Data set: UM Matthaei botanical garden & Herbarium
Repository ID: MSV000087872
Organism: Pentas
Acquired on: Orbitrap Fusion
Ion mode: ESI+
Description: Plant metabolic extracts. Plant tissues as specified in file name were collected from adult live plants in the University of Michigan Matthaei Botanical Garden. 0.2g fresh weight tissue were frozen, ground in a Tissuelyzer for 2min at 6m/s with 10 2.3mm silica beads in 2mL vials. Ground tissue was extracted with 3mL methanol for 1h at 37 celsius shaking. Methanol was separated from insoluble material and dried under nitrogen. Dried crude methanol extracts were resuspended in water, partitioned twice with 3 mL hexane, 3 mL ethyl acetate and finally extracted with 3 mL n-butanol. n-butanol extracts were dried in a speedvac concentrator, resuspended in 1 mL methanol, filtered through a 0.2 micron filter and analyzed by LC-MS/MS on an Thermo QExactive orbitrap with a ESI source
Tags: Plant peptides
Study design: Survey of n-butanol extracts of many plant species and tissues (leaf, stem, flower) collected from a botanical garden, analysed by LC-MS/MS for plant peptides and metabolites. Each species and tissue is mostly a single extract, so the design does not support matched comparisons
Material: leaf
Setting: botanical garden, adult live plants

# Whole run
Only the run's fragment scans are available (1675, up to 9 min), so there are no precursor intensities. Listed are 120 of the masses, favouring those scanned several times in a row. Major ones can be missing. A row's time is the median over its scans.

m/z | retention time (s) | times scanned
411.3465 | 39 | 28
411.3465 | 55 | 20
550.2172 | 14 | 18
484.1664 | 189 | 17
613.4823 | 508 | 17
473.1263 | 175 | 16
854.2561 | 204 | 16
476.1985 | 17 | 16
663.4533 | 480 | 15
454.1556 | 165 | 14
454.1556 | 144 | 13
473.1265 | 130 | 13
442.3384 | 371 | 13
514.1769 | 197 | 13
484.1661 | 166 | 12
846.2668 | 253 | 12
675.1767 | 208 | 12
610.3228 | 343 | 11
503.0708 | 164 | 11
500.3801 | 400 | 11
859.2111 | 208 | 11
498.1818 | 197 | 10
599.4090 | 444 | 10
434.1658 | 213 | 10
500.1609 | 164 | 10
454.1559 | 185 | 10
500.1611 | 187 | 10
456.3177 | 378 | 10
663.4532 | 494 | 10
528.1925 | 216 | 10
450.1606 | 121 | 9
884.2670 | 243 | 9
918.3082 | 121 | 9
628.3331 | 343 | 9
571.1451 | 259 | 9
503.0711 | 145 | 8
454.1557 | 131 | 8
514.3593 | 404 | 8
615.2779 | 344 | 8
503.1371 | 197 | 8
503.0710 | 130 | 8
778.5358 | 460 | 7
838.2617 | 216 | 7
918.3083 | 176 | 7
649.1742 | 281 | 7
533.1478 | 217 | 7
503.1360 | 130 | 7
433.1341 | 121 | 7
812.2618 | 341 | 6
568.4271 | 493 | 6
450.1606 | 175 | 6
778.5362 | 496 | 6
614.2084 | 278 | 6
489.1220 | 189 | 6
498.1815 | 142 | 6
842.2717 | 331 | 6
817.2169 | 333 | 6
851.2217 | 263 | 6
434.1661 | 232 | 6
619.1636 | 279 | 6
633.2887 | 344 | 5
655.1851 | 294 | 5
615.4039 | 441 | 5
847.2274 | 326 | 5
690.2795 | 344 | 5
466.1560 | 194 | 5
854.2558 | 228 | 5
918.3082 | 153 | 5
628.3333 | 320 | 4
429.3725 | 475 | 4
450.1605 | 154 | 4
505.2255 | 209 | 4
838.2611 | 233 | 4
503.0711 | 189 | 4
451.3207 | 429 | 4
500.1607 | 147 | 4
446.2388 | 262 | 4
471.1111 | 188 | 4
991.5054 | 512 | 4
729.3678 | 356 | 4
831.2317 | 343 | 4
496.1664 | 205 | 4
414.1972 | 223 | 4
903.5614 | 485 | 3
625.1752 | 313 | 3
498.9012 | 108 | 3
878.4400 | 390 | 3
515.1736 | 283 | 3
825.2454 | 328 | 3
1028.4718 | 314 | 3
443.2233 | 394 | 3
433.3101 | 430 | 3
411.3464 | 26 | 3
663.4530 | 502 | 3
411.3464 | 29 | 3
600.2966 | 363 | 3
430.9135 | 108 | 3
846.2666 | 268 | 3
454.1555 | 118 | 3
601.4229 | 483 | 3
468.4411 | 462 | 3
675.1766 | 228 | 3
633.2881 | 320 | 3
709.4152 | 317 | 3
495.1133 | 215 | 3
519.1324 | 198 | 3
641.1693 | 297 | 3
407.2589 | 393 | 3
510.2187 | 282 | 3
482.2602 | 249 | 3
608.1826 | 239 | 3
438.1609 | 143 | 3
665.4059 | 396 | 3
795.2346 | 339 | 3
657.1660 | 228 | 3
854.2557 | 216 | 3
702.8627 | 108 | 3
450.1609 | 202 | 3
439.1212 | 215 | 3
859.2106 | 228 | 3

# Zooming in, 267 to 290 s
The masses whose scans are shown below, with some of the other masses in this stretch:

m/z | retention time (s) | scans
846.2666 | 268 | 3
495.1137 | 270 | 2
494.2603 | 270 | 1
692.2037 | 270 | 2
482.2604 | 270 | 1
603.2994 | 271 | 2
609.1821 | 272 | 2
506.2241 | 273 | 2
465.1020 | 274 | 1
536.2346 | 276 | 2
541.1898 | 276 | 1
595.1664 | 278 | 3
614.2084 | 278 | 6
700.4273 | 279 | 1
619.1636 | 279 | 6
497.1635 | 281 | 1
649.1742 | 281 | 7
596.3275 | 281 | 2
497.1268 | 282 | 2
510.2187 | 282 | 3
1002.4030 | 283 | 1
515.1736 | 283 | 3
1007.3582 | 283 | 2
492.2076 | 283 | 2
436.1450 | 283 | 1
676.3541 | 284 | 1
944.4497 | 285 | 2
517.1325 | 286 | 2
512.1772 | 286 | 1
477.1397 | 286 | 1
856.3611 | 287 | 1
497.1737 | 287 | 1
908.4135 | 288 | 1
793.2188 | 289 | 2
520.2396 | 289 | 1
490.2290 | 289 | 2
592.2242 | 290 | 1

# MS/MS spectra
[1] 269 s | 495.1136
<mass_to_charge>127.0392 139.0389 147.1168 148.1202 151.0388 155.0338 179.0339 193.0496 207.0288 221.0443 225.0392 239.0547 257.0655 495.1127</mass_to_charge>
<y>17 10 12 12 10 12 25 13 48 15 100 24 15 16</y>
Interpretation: Composition C22H23O13+; not identified further.
Peak assignments: 127.0392 C6H7O3+; 139.0389 C7H7O3+; 147.1168 C11H15+; 151.0388 C8H7O3+; 155.0338 C7H7O4+; 179.0339 C9H7O4+; 193.0496 C10H9O4+; 207.0288 C10H7O5+; 221.0443 C11H9O5+; 225.0392 C10H9O6+; 239.0547 C11H11O6+; 257.0655 C11H13O7+; 495.1127 precursor

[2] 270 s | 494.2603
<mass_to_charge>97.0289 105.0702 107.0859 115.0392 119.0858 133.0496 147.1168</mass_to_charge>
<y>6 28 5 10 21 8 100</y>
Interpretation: C22H40NO11+; most likely C22H36O11 as [M+NH4]+. No structure assigned.
Peak assignments: 97.0289 C5H5O2+; 105.0702 C8H9+; 107.0859 C8H11+; 115.0392 C5H7O3+; 119.0858 C9H11+; 133.0496 C5H9O4+; 147.1168 C11H15+

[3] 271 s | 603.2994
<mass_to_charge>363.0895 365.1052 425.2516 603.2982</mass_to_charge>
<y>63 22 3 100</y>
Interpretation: C27H48NaO13+; most likely C27H48O13 as [M+Na]+. No structure assigned. This scan alone may not settle the call.
Chance of each structure for C27H48O13 [M+Na]+: C=CC(C)(CCC=C(C)CCC(OC1OC(CO)C(O)C(O)C1O)C(C)(C)O)OC1OC(CO)C(O)C(O)C1O (in silico) (11%); C=CC(C)(CCC=C(C)CCC(O)C(C)(C)OC1OC(CO)C(O)C(O)C1O)OC1OC(CO)C(O)C(O)C1O (in silico) (4%); other (85%)
Peak assignments: 363.0895 C12H20NaO11+; 365.1052 C12H22NaO11+; 425.2516 C21H38NaO7+; 603.2982 precursor

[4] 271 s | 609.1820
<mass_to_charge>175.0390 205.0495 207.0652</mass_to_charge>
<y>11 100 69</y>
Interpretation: Tentative composition C28H33O15+.
Peak assignments: 175.0390 C10H7O3+; 205.0495 C11H9O4+; 207.0652 C11H11O4+

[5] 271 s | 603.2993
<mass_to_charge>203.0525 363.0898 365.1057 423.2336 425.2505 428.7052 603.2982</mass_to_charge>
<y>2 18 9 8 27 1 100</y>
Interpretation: C27H48NaO13+; most likely C27H48O13 as [M+Na]+. No structure assigned.
Peak assignments: 203.0525 C6H12NaO6+; 363.0898 C12H20NaO11+; 365.1057 C12H22NaO11+; 425.2505 C21H38NaO7+; 603.2982 precursor

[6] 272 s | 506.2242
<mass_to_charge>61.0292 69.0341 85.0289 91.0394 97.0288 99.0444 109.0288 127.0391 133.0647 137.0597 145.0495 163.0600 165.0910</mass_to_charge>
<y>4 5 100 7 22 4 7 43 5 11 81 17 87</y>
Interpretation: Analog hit: a known compound | C=CCc1ccc(OC2OC(COC3OC(CO)C(O)C(O)C3O)C(O)C(O)C2O)c(O)c1 | [M+NH4]+ | delta +14.0157 | +CH2. (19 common, 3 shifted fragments) So [M+NH4]+ of C22H32O12. Likely change: one more CH2 (methylated form or homolog). The formula is firmer than the structure.
Peak assignments: 61.0292 C2H5O2+; 69.0341 C4H5O+; 85.0289 C4H5O2+; 91.0394 C3H7O3+; 97.0288 C5H5O2+; 99.0444 C5H7O2+; 109.0288 C6H5O2+; 127.0391 C6H7O3+; 133.0647 C9H9O+; 137.0597 C8H9O2+; 145.0495 C6H9O4+; 163.0600 C6H11O5+; 165.0910 C10H13O2+

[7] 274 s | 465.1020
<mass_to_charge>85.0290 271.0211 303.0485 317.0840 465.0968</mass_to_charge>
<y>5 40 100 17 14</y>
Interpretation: Composition C21H21O12+; not identified further. This scan alone may not settle the call.

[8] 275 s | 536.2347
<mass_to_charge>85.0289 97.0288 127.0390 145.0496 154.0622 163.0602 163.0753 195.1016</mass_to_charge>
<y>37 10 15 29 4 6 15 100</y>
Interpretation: [M+NH4]+ of C23H34O13; a weak lead is C=CCc1cc(OC)c(OC2OC(COC3OC(CO)C(O)C(O)C3O)C(O)C(O)C2O)c(OC)c1 or something close to it.
Chance of each structure for C23H34O13 [M+NH4]+: C=CCc1cc(OC)c(OC2OC(COC3OC(CO)C(O)C(O)C3O)C(O)C(O)C2O)c(OC)c1 (23%); other (77%)
Peak assignments: 85.0289 C4H5O2+; 97.0288 C5H5O2+; 127.0390 C6H7O3+; 145.0496 C6H9O4+; 163.0602 C6H11O5+; 163.0753 C10H11O2+; 195.1016 C11H15O3+

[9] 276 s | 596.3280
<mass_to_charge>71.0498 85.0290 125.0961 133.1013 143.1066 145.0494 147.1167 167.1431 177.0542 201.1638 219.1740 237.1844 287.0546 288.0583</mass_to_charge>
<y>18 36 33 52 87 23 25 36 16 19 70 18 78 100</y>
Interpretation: C27H50NO13+; most likely C27H46O13 as [M+NH4]+. No structure assigned.
Peak assignments: 71.0498 C4H7O+; 85.0290 C4H5O2+; 125.0961 C8H13O+; 133.1013 C10H13+; 143.1066 C8H15O2+; 145.0494 C6H9O4+; 147.1167 C11H15+; 167.1431 C11H19O+; 177.0542 C10H9O3+; 201.1638 C15H21+; 219.1740 C15H23O+; 237.1844 C15H25O2+; 287.0546 C15H11O6+

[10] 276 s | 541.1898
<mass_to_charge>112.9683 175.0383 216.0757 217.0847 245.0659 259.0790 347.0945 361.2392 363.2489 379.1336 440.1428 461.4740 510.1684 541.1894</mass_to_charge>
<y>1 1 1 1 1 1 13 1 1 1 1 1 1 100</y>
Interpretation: Comes out with scan 8, and together they fit one molecule, C23H34O13, as [M+NH4]+ there and [M+Na]+ here. So this ion is probably C23H34NaO13+.
Chance of each structure for C23H34O13 [M+Na]+: CC=Cc1cc(OC)c(OC2OC(COC3OC(CO)C(O)C(O)C3O)C(O)C(O)C2O)c(OC)c1 (in silico) (11%); other (89%)
Peak assignments: 175.0383 C10H7O3+; 217.0847 C11H14NaO3+; 245.0659 C10H13O7+; 259.0790 C9H16NaO7+; 347.0945 C12H20NaO10+; 541.1894 precursor

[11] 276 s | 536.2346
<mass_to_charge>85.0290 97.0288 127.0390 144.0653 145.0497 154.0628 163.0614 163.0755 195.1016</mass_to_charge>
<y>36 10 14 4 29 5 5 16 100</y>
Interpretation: [M+NH4]+ of C23H34O13; a weak lead is C=CCc1cc(OC)c(OC2OC(COC3OC(CO)C(O)C(O)C3O)C(O)C(O)C2O)c(OC)c1 or something close to it.
Chance of each structure for C23H34O13 [M+NH4]+: C=CCc1cc(OC)c(OC2OC(COC3OC(CO)C(O)C(O)C3O)C(O)C(O)C2O)c(OC)c1 (23%); other (77%)
Peak assignments: 85.0290 C4H5O2+; 97.0288 C5H5O2+; 127.0390 C6H7O3+; 145.0497 C6H9O4+; 163.0755 C10H11O2+; 195.1016 C11H15O3+

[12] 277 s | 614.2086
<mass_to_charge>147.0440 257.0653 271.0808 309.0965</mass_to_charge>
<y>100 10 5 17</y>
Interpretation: C27H36NO15+; most likely C27H32O15 as [M+NH4]+. No structure assigned.
Peak assignments: 147.0440 C9H7O2+; 257.0653 C11H13O7+; 271.0808 C12H15O7+; 309.0965 C15H17O7+

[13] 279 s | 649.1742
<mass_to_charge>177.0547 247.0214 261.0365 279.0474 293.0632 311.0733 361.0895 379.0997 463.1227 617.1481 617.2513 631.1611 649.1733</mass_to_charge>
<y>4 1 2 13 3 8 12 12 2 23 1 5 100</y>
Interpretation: C28H34NaO16+; most likely C28H34O16 as [M+Na]+. No structure assigned.
Peak assignments: 177.0547 C10H9O3+; 247.0214 C10H8NaO6+; 261.0365 C11H10NaO6+; 279.0474 C11H12NaO7+; 293.0632 C12H14NaO7+; 311.0733 C12H16NaO8+; 361.0895 C16H18NaO8+; 379.0997 C16H20NaO9+; 617.1481 C27H30NaO15+; 631.1611 C28H32NaO15+; 649.1733 precursor

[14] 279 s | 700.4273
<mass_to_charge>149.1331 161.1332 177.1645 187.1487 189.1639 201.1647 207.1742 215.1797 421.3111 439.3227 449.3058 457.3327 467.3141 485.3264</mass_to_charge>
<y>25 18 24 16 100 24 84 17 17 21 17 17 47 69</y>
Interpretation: C36H62NO12+; most likely C36H58O12 as [M+NH4]+. No structure assigned. Likely class: Prenol lipids.
Peak assignments: 149.1331 C11H17+; 161.1332 C12H17+; 177.1645 C13H21+; 187.1487 C14H19+; 189.1639 C14H21+; 201.1647 C15H21+; 207.1742 C14H23O+; 215.1797 C16H23+; 457.3327 C29H45O4+

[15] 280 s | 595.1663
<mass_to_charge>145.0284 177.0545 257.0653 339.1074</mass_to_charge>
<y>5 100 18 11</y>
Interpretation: Composition C27H31O15+; not identified further.
Peak assignments: 145.0284 C9H5O2+; 177.0545 C10H9O3+; 257.0653 C11H13O7+; 339.1074 C16H19O8+

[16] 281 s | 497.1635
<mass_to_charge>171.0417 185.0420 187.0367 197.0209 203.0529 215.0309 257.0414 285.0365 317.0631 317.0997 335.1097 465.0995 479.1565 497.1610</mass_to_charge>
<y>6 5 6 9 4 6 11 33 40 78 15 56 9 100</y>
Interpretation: C21H30NaO12+; most likely C21H30O12 as [M+Na]+. No structure assigned.
Peak assignments: 171.0417 C9H8NaO2+; 185.0420 C6H10NaO5+; 187.0367 C9H8NaO3+; 197.0209 C10H6NaO3+; 203.0529 C6H12NaO6+; 215.0309 C10H8NaO4+; 257.0414 C12H10NaO5+; 317.0631 C14H14NaO7+; 317.0997 C15H18NaO6+; 335.1097 C15H20NaO7+; 497.1610 precursor

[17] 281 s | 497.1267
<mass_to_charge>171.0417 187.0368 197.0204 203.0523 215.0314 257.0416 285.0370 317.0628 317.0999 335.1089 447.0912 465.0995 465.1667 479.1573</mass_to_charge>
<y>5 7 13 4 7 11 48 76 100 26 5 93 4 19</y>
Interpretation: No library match. Formula candidates: C20H26NaO13+, score 0.35. Precursor loses CH4O to 465.0995, C6H12O6 to 317.0628.

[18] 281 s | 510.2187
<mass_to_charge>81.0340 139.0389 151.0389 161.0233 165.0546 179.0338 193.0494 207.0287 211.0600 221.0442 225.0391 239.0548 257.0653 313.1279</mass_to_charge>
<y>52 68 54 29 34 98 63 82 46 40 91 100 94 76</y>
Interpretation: C21H36NO13+; most likely C21H32O13 as [M+NH4]+. No structure assigned.
Peak assignments: 81.0340 C5H5O+; 139.0389 C7H7O3+; 151.0389 C8H7O3+; 161.0233 C9H5O3+; 165.0546 C9H9O3+; 179.0338 C9H7O4+; 193.0494 C10H9O4+; 207.0287 C10H7O5+; 211.0600 C10H11O5+; 221.0442 C11H9O5+; 225.0391 C10H9O6+; 239.0548 C11H11O6+; 257.0653 C11H13O7+; 313.1279 C15H21O7+

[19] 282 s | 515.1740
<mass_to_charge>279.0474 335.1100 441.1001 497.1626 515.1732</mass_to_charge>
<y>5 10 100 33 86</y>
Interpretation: Comes out with scan 18, and together they fit one molecule, C21H32O13, as [M+NH4]+ there and [M+Na]+ here. So this ion is probably C21H32NaO13+.
Peak assignments: 279.0474 C11H12NaO7+; 335.1100 C15H20NaO7+; 441.1001 C17H22NaO12+; 497.1626 C21H30NaO12+; 515.1732 precursor

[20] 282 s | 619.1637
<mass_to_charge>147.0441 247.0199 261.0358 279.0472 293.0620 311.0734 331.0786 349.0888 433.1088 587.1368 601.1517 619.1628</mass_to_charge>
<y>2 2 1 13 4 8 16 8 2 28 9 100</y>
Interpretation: Comes out with scan 12, and together they fit one molecule, C27H32O15, as [M+NH4]+ there and [M+Na]+ here. The ion is then C27H32NaO15+.
Peak assignments: 147.0441 C9H7O2+; 279.0472 C11H12NaO7+; 311.0734 C12H16NaO8+; 331.0786 C15H16NaO7+; 349.0888 C15H18NaO8+; 433.1088 C19H22NaO10+; 587.1368 C26H28NaO14+; 601.1517 C27H30NaO14+; 619.1628 precursor

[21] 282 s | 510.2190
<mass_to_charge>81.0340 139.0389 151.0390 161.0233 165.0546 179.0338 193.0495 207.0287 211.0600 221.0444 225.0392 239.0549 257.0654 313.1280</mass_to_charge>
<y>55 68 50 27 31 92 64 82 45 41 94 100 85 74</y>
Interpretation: C21H36NO13+; most likely C21H32O13 as [M+NH4]+. No structure assigned.
Peak assignments: 81.0340 C5H5O+; 139.0389 C7H7O3+; 151.0390 C8H7O3+; 161.0233 C9H5O3+; 165.0546 C9H9O3+; 179.0338 C9H7O4+; 193.0495 C10H9O4+; 207.0287 C10H7O5+; 211.0600 C10H11O5+; 221.0444 C11H9O5+; 225.0392 C10H9O6+; 239.0549 C11H11O6+; 257.0654 C11H13O7+; 313.1280 C15H21O7+

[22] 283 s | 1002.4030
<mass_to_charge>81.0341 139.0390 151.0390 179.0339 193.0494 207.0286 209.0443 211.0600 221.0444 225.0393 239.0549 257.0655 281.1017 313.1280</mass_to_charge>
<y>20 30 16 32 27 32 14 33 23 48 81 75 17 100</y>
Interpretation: Elutes with scan 18, and together they fit one molecule, C21H32O13, as [M+NH4]+ there and [2M+NH4]+ here. Going by this scan only: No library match. No formula scored well. Small ions: 81.0341 C5H5O+.

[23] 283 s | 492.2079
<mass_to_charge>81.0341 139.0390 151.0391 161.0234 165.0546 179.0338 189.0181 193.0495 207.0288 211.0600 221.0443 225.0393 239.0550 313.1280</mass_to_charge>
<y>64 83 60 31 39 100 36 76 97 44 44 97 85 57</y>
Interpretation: Appears at about the same time as scan 16, and together they fit one molecule, C21H30O12, as [M+Na]+ there and [M+NH4]+ here. That would make the ion C21H34NO12+.
Peak assignments: 81.0341 C5H5O+; 139.0390 C7H7O3+; 151.0391 C8H7O3+; 161.0234 C9H5O3+; 165.0546 C9H9O3+; 179.0338 C9H7O4+; 193.0495 C10H9O4+; 207.0288 C10H7O5+; 211.0600 C10H11O5+; 221.0443 C11H9O5+; 225.0393 C10H9O6+; 239.0550 C11H11O6+; 313.1280 C15H21O7+

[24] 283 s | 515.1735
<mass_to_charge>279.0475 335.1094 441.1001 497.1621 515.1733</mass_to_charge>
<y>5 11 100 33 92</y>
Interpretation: Comes out with scan 18, and together they fit one molecule, C21H32O13, as [M+NH4]+ there and [M+Na]+ here. The ion is then C21H32NaO13+.
Peak assignments: 279.0475 C11H12NaO7+; 335.1094 C15H20NaO7+; 441.1001 C17H22NaO12+; 497.1621 C21H30NaO12+; 515.1733 precursor

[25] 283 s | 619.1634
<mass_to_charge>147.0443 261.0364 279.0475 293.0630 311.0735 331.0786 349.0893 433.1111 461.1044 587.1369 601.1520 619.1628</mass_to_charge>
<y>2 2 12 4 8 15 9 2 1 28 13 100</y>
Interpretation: Elutes with scan 12, and the two masses fit one molecule, C27H32O15, as [M+NH4]+ there and [M+Na]+ here. The ion is then C27H32NaO15+.
Peak assignments: 147.0443 C9H7O2+; 261.0364 C11H10NaO6+; 279.0475 C11H12NaO7+; 293.0630 C12H14NaO7+; 311.0735 C12H16NaO8+; 331.0786 C15H16NaO7+; 349.0893 C15H18NaO8+; 433.1111 C19H22NaO10+; 461.1044 C20H22NaO11+; 587.1369 C26H28NaO14+; 601.1520 C27H30NaO14+; 619.1628 precursor

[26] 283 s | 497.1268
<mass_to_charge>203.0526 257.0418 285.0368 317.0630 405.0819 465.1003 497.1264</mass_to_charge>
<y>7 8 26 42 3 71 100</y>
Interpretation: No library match. Formula candidates: C20H26NaO13+, score 0.83. If right, neutral C20H26O13, [M+Na]+. Assuming C20H26NaO13+: fragments: 465.1003 C19H22NaO12+, 317.0630 C14H14NaO7+, 285.0368 C13H10NaO6+, 257.0418 C12H10NaO5+, 203.0526 C6H12NaO6+. Precursor loses CH4O to 465.1003, C6H12O6 to 317.0630.

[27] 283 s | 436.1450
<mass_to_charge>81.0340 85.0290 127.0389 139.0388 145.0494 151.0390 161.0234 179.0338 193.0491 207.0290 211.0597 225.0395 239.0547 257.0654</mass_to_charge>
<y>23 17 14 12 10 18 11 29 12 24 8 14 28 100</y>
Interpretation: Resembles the [M+NH4]+ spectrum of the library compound (COC(=O)C1=COC(OC2OC(CO)C(O)C(O)C2O)C2C(C)CC(=O)C12O, m/z 422.1657); the precursor differs by +O -H2. (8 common, 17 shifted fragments) So [M+NH4]+ of C17H22O12. The scaffold is a hypothesis.
Peak assignments: 81.0340 C5H5O+; 85.0290 C4H5O2+; 127.0389 C6H7O3+; 145.0494 C6H9O4+; 151.0390 C8H7O3+; 161.0234 C9H5O3+; 179.0338 C9H7O4+; 193.0491 C10H9O4+; 207.0290 C10H7O5+; 211.0597 C10H11O5+; 225.0395 C10H9O6+; 239.0547 C11H11O6+; 257.0654 C11H13O7+

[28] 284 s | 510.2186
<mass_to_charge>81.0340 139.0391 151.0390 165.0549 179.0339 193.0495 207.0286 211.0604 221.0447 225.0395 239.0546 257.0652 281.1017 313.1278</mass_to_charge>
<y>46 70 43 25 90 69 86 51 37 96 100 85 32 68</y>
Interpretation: C21H36NO13+; most likely C21H32O13 as [M+NH4]+. No structure assigned.
Peak assignments: 81.0340 C5H5O+; 139.0391 C7H7O3+; 151.0390 C8H7O3+; 165.0549 C9H9O3+; 179.0339 C9H7O4+; 193.0495 C10H9O4+; 207.0286 C10H7O5+; 211.0604 C10H11O5+; 221.0447 C11H9O5+; 225.0395 C10H9O6+; 239.0546 C11H11O6+; 257.0652 C11H13O7+; 313.1278 C15H21O7+

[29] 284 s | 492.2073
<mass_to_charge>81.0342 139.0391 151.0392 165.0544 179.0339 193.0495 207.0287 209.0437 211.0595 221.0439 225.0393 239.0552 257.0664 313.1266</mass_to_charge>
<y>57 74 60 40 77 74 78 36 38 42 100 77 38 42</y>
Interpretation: Comes out with scan 16, and together they fit one molecule, C21H30O12, as [M+Na]+ there and [M+NH4]+ here. So this ion is probably C21H34NO12+.
Peak assignments: 81.0342 C5H5O+; 139.0391 C7H7O3+; 151.0392 C8H7O3+; 165.0544 C9H9O3+; 179.0339 C9H7O4+; 193.0495 C10H9O4+; 207.0287 C10H7O5+; 209.0437 C10H9O5+; 211.0595 C10H11O5+; 221.0439 C11H9O5+; 225.0393 C10H9O6+; 239.0552 C11H11O6+; 257.0664 C11H13O7+

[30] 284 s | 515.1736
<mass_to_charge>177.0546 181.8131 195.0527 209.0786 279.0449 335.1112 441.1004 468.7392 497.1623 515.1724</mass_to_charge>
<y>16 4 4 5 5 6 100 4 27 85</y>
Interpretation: Elutes with scan 18, and together they fit one molecule, C21H32O13, as [M+NH4]+ there and [M+Na]+ here. So this ion is probably C21H32NaO13+.
Peak assignments: 177.0546 C10H9O3+; 209.0786 C9H14NaO4+; 335.1112 C15H20NaO7+; 441.1004 C17H22NaO12+; 497.1623 C21H30NaO12+; 515.1724 precursor

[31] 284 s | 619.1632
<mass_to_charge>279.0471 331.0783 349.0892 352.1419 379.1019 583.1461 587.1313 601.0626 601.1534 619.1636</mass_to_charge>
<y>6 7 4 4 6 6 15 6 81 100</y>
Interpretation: Appears at about the same time as scan 12, and the two masses fit one molecule, C27H32O15, as [M+NH4]+ there and [M+Na]+ here. So this ion is probably C27H32NaO15+.
Peak assignments: 279.0471 C11H12NaO7+; 331.0783 C15H16NaO7+; 349.0892 C15H18NaO8+; 601.1534 C27H30NaO14+; 619.1636 precursor

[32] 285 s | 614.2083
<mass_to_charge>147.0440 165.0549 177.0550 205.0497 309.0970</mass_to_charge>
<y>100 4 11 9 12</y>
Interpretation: C27H36NO15+; most likely C27H32O15 as [M+NH4]+. No structure assigned.
Peak assignments: 147.0440 C9H7O2+; 165.0549 C9H9O3+; 177.0550 C10H9O3+; 205.0497 C11H9O4+; 309.0970 C15H17O7+

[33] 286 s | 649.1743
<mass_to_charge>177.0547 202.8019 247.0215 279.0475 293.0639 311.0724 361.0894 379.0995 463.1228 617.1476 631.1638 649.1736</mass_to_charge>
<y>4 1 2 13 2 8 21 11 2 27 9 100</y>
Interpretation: C28H34NaO16+; most likely C28H34O16 as [M+Na]+. No structure assigned.
Peak assignments: 177.0547 C10H9O3+; 247.0215 C10H8NaO6+; 279.0475 C11H12NaO7+; 293.0639 C12H14NaO7+; 361.0894 C16H18NaO8+; 379.0995 C16H20NaO9+; 617.1476 C27H30NaO15+; 631.1638 C28H32NaO15+; 649.1736 precursor

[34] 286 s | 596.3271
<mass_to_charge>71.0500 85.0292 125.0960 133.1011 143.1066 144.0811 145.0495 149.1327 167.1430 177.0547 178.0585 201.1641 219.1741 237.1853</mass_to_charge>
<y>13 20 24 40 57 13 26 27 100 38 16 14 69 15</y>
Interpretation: C27H50NO13+; most likely C27H46O13 as [M+NH4]+. No structure assigned.
Peak assignments: 71.0500 C4H7O+; 85.0292 C4H5O2+; 125.0960 C8H13O+; 133.1011 C10H13+; 143.1066 C8H15O2+; 145.0495 C6H9O4+; 149.1327 C11H17+; 167.1430 C11H19O+; 177.0547 C10H9O3+; 201.1641 C15H21+; 219.1741 C15H23O+; 237.1853 C15H25O2+

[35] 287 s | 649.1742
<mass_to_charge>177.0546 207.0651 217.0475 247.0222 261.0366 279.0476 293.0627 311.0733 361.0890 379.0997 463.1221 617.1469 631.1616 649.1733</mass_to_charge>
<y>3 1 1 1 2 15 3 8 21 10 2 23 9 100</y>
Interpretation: C28H34NaO16+; most likely C28H34O16 as [M+Na]+. No structure assigned.
Peak assignments: 177.0546 C10H9O3+; 207.0651 C11H11O4+; 217.0475 C10H10NaO4+; 247.0222 C10H8NaO6+; 261.0366 C11H10NaO6+; 279.0476 C11H12NaO7+; 293.0627 C12H14NaO7+; 311.0733 C12H16NaO8+; 361.0890 C16H18NaO8+; 379.0997 C16H20NaO9+; 617.1469 C27H30NaO15+; 631.1616 C28H32NaO15+; 649.1733 precursor

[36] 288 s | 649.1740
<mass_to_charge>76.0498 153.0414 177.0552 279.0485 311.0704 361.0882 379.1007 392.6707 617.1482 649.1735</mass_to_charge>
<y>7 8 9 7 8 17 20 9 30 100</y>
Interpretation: C28H34NaO16+; most likely C28H34O16 as [M+Na]+. No structure assigned.
Peak assignments: 177.0552 C10H9O3+; 279.0485 C11H12NaO7+; 311.0704 C21H11O3+; 361.0882 C16H18NaO8+; 379.1007 C16H20NaO9+; 617.1482 C27H30NaO15+; 649.1735 precursor

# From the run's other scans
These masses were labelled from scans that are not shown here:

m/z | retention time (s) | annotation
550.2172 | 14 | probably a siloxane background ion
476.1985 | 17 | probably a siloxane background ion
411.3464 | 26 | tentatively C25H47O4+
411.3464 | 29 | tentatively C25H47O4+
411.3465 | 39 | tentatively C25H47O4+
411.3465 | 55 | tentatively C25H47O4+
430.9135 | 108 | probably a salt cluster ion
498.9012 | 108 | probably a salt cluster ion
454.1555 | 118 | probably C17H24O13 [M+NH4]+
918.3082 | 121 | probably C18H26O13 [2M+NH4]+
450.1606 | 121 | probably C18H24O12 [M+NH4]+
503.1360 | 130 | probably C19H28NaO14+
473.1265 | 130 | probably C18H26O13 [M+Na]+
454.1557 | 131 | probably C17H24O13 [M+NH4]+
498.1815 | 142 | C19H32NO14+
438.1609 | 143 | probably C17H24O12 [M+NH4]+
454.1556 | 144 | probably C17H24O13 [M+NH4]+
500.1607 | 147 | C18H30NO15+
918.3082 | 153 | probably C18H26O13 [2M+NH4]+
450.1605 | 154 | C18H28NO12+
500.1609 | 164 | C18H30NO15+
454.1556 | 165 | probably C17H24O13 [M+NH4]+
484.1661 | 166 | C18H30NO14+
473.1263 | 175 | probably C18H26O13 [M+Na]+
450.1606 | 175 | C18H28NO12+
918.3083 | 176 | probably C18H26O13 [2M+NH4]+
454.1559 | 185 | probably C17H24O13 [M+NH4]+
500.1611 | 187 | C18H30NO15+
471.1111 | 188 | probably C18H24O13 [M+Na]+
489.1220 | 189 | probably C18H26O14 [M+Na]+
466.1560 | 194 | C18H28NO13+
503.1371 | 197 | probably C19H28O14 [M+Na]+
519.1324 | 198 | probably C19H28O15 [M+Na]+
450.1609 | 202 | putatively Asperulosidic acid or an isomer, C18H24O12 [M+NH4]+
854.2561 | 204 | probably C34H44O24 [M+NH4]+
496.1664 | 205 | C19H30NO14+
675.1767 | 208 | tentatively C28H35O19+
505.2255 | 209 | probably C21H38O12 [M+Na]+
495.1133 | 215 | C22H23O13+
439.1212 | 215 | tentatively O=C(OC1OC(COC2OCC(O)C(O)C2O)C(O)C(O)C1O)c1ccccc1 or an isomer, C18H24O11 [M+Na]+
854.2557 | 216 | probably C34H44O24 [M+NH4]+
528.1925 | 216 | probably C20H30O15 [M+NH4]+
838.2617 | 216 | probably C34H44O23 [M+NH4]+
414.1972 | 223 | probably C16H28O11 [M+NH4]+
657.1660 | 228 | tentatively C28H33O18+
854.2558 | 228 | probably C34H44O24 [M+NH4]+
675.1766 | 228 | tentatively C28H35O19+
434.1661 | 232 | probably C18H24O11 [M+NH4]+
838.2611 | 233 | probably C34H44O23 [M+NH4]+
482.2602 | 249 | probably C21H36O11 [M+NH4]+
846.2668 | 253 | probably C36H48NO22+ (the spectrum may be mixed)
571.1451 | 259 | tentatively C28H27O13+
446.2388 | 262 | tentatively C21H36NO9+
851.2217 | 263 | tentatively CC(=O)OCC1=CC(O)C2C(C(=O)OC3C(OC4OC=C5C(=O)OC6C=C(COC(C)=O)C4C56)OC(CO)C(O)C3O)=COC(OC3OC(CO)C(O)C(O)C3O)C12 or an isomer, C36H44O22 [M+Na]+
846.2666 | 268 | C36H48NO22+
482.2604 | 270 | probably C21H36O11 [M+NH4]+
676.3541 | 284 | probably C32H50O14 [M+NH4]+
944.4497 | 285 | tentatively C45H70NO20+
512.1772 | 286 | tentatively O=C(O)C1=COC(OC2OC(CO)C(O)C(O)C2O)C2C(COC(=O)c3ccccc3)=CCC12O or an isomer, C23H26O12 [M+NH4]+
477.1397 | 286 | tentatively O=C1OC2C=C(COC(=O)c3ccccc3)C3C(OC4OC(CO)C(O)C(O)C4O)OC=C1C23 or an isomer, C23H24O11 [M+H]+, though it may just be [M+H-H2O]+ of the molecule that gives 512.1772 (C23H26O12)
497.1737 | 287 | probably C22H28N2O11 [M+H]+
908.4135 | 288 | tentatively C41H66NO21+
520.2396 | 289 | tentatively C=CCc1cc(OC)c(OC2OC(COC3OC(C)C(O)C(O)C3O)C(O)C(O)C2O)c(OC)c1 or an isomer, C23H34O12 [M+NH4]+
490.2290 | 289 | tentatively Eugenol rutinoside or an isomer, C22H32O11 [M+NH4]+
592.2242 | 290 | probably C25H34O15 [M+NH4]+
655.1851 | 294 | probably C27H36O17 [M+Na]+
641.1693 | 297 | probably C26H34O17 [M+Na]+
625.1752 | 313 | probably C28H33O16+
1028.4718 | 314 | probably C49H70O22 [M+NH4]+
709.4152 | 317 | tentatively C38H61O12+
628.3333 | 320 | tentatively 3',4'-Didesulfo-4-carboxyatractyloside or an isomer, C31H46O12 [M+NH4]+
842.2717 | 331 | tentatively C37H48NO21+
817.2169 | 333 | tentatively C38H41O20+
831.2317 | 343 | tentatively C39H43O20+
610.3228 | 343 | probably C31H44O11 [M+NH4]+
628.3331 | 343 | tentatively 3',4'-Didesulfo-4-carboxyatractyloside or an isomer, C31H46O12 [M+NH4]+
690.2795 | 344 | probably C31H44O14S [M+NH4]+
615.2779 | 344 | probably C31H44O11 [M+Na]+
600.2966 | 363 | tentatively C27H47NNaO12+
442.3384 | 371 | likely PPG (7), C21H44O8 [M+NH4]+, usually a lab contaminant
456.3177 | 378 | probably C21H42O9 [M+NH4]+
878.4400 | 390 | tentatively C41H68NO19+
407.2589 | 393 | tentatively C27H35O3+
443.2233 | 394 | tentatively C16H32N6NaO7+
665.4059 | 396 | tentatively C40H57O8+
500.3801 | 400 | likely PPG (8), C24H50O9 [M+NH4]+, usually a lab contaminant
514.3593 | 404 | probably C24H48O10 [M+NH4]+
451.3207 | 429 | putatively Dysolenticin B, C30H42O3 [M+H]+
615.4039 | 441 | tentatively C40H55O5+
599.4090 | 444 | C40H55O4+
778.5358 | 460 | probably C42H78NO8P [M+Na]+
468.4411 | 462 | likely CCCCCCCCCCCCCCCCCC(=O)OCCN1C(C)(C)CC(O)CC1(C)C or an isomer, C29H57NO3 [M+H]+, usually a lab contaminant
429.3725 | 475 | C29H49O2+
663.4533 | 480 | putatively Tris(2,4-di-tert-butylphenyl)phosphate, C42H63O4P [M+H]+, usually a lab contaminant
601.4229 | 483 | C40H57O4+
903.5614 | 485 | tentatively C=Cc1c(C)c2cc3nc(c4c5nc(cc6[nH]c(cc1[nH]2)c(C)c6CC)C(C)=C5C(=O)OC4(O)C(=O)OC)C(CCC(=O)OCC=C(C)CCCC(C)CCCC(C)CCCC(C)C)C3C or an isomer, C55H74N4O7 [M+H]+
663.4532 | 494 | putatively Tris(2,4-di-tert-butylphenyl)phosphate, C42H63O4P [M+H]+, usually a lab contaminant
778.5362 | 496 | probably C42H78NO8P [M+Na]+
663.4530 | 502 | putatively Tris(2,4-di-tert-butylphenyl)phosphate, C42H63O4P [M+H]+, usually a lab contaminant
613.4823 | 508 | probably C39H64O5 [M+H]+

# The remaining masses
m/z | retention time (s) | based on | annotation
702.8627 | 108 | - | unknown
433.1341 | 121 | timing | probably [M+H]+ of the molecule that gives 450.1606 (C18H24O12)
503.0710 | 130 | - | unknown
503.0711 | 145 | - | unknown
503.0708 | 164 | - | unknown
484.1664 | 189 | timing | probably [M+NH4]+ of the molecule that gives 489.1220 (C18H26O14)
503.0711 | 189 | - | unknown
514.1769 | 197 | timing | probably [M+NH4]+ of the molecule that gives 519.1324 (C19H28O15)
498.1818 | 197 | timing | probably [M+NH4]+ of the molecule that gives 503.1371 (C19H28O14)
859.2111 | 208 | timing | probably [M+Na]+ of the molecule that gives 854.2561 (C34H44O24)
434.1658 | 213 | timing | probably [M+NH4]+ of the molecule that gives 439.1212 (C18H24O11)
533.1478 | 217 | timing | probably [M+Na]+ of the molecule that gives 528.1925 (C20H30O15)
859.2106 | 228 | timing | probably [M+Na]+ of the molecule that gives 854.2558 (C34H44O24)
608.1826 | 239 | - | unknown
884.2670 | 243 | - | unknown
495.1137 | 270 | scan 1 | C22H23O13+
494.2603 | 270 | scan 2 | probably C22H36O11 [M+NH4]+
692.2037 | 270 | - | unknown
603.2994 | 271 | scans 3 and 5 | probably C27H48O13 [M+Na]+
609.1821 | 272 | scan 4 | tentatively C28H33O15+
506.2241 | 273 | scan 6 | probably C22H32O12 [M+NH4]+
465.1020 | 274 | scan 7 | probably C21H21O12+
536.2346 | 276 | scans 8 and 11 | tentatively C=CCc1cc(OC)c(OC2OC(COC3OC(CO)C(O)C(O)C3O)C(O)C(O)C2O)c(OC)c1 or an isomer, C23H34O13 [M+NH4]+
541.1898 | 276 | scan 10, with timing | probably [M+Na]+ of the molecule that gives 536.2346 (C23H34O13)
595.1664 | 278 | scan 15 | C27H31O15+
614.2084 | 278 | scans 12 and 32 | probably C27H32O15 [M+NH4]+
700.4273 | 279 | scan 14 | probably C36H58O12 [M+NH4]+
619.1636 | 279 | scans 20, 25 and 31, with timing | probably [M+Na]+ of the molecule that gives 614.2084 (C27H32O15)
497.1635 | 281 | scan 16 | probably C21H30O12 [M+Na]+
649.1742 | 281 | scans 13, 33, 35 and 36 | probably C28H34O16 [M+Na]+
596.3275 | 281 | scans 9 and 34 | probably C27H46O13 [M+NH4]+
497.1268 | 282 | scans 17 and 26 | unknown
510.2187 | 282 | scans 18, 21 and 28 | probably C21H32O13 [M+NH4]+
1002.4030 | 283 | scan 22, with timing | probably [2M+NH4]+ of the molecule that gives 510.2187 (C21H32O13)
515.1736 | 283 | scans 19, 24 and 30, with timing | probably [M+Na]+ of the molecule that gives 510.2187 (C21H32O13)
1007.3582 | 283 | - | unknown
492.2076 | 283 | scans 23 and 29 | probably C21H30O12 [M+NH4]+
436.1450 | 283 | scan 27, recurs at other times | probably C17H22O12 [M+NH4]+ (perhaps background, or a peak's tail)
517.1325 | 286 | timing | probably [M+Na]+ of the molecule that gives 512.1772 (C23H26O12)
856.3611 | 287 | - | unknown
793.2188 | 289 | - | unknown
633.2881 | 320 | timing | probably [M+Na]+ of the molecule that gives 628.3333 (tentatively 3',4'-Didesulfo-4-carboxyatractyloside or an isomer)
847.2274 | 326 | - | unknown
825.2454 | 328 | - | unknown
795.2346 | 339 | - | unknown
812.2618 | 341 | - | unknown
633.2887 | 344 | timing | probably [M+Na]+ of the molecule that gives 628.3331 (tentatively 3',4'-Didesulfo-4-carboxyatractyloside or an isomer)
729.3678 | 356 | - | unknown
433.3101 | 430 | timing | probably [M+H-H2O]+ of the molecule that gives 451.3207 (putatively Dysolenticin B)
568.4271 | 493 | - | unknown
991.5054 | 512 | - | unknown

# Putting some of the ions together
- At 121 s, 2 masses probably come from one molecule, C18H24O12: 450.1606 [M+NH4]+ and 433.1341 [M+H]+.
- At 189 s, 2 masses probably come from one molecule, C18H26O14: 489.1220 [M+Na]+ and 484.1664 [M+NH4]+.
- At 197 s, 2 masses probably come from one molecule, C19H28O14: 503.1371 [M+Na]+ and 498.1818 [M+NH4]+.
- At 198 s, 2 masses probably come from one molecule, C19H28O15: 519.1324 [M+Na]+ and 514.1769 [M+NH4]+.
- At 204 s, 2 masses probably come from one molecule, C34H44O24: 854.2561 [M+NH4]+ and 859.2111 [M+Na]+.
- At 215 s, 2 masses probably come from one molecule, tentatively O=C(OC1OC(COC2OCC(O)C(O)C2O)C(O)C(O)C1O)c1ccccc1 or an isomer (C18H24O11): 439.1212 [M+Na]+ and 434.1658 [M+NH4]+.
- At 216 s, 2 masses probably come from one molecule, C20H30O15: 528.1925 [M+NH4]+ and 533.1478 [M+Na]+.
- At 228 s, 2 masses probably come from one molecule, C34H44O24: 854.2558 [M+NH4]+ and 859.2106 [M+Na]+.
- At 276 s, 2 masses probably come from one molecule, tentatively C=CCc1cc(OC)c(OC2OC(COC3OC(CO)C(O)C(O)C3O)C(O)C(O)C2O)c(OC)c1 or an isomer (C23H34O13): 536.2346 [M+NH4]+ and 541.1898 [M+Na]+.
- At 278 s, 2 masses probably come from one molecule, C27H32O15: 614.2084 [M+NH4]+ and 619.1636 [M+Na]+.
- At 282 s, 3 masses probably come from one molecule, C21H32O13: 510.2187 [M+NH4]+, 515.1736 [M+Na]+ and 1002.4030 [2M+NH4]+.
- At 286 s, 2 masses probably come from one molecule, tentatively O=C(O)C1=COC(OC2OC(CO)C(O)C(O)C2O)C2C(COC(=O)c3ccccc3)=CCC12O or an isomer (C23H26O12): 512.1772 [M+NH4]+ and 517.1325 [M+Na]+.
- At 320 s, 2 masses probably come from one molecule, tentatively 3',4'-Didesulfo-4-carboxyatractyloside or an isomer (C31H46O12): 628.3333 [M+NH4]+ and 633.2881 [M+Na]+.
- At 343 s, 2 masses probably come from one molecule, tentatively 3',4'-Didesulfo-4-carboxyatractyloside or an isomer (C31H46O12): 628.3331 [M+NH4]+ and 633.2887 [M+Na]+.
- At 429 s, 2 masses probably come from one molecule, putatively Dysolenticin B (C30H42O3): 451.3207 [M+H]+ and 433.3101 [M+H-H2O]+.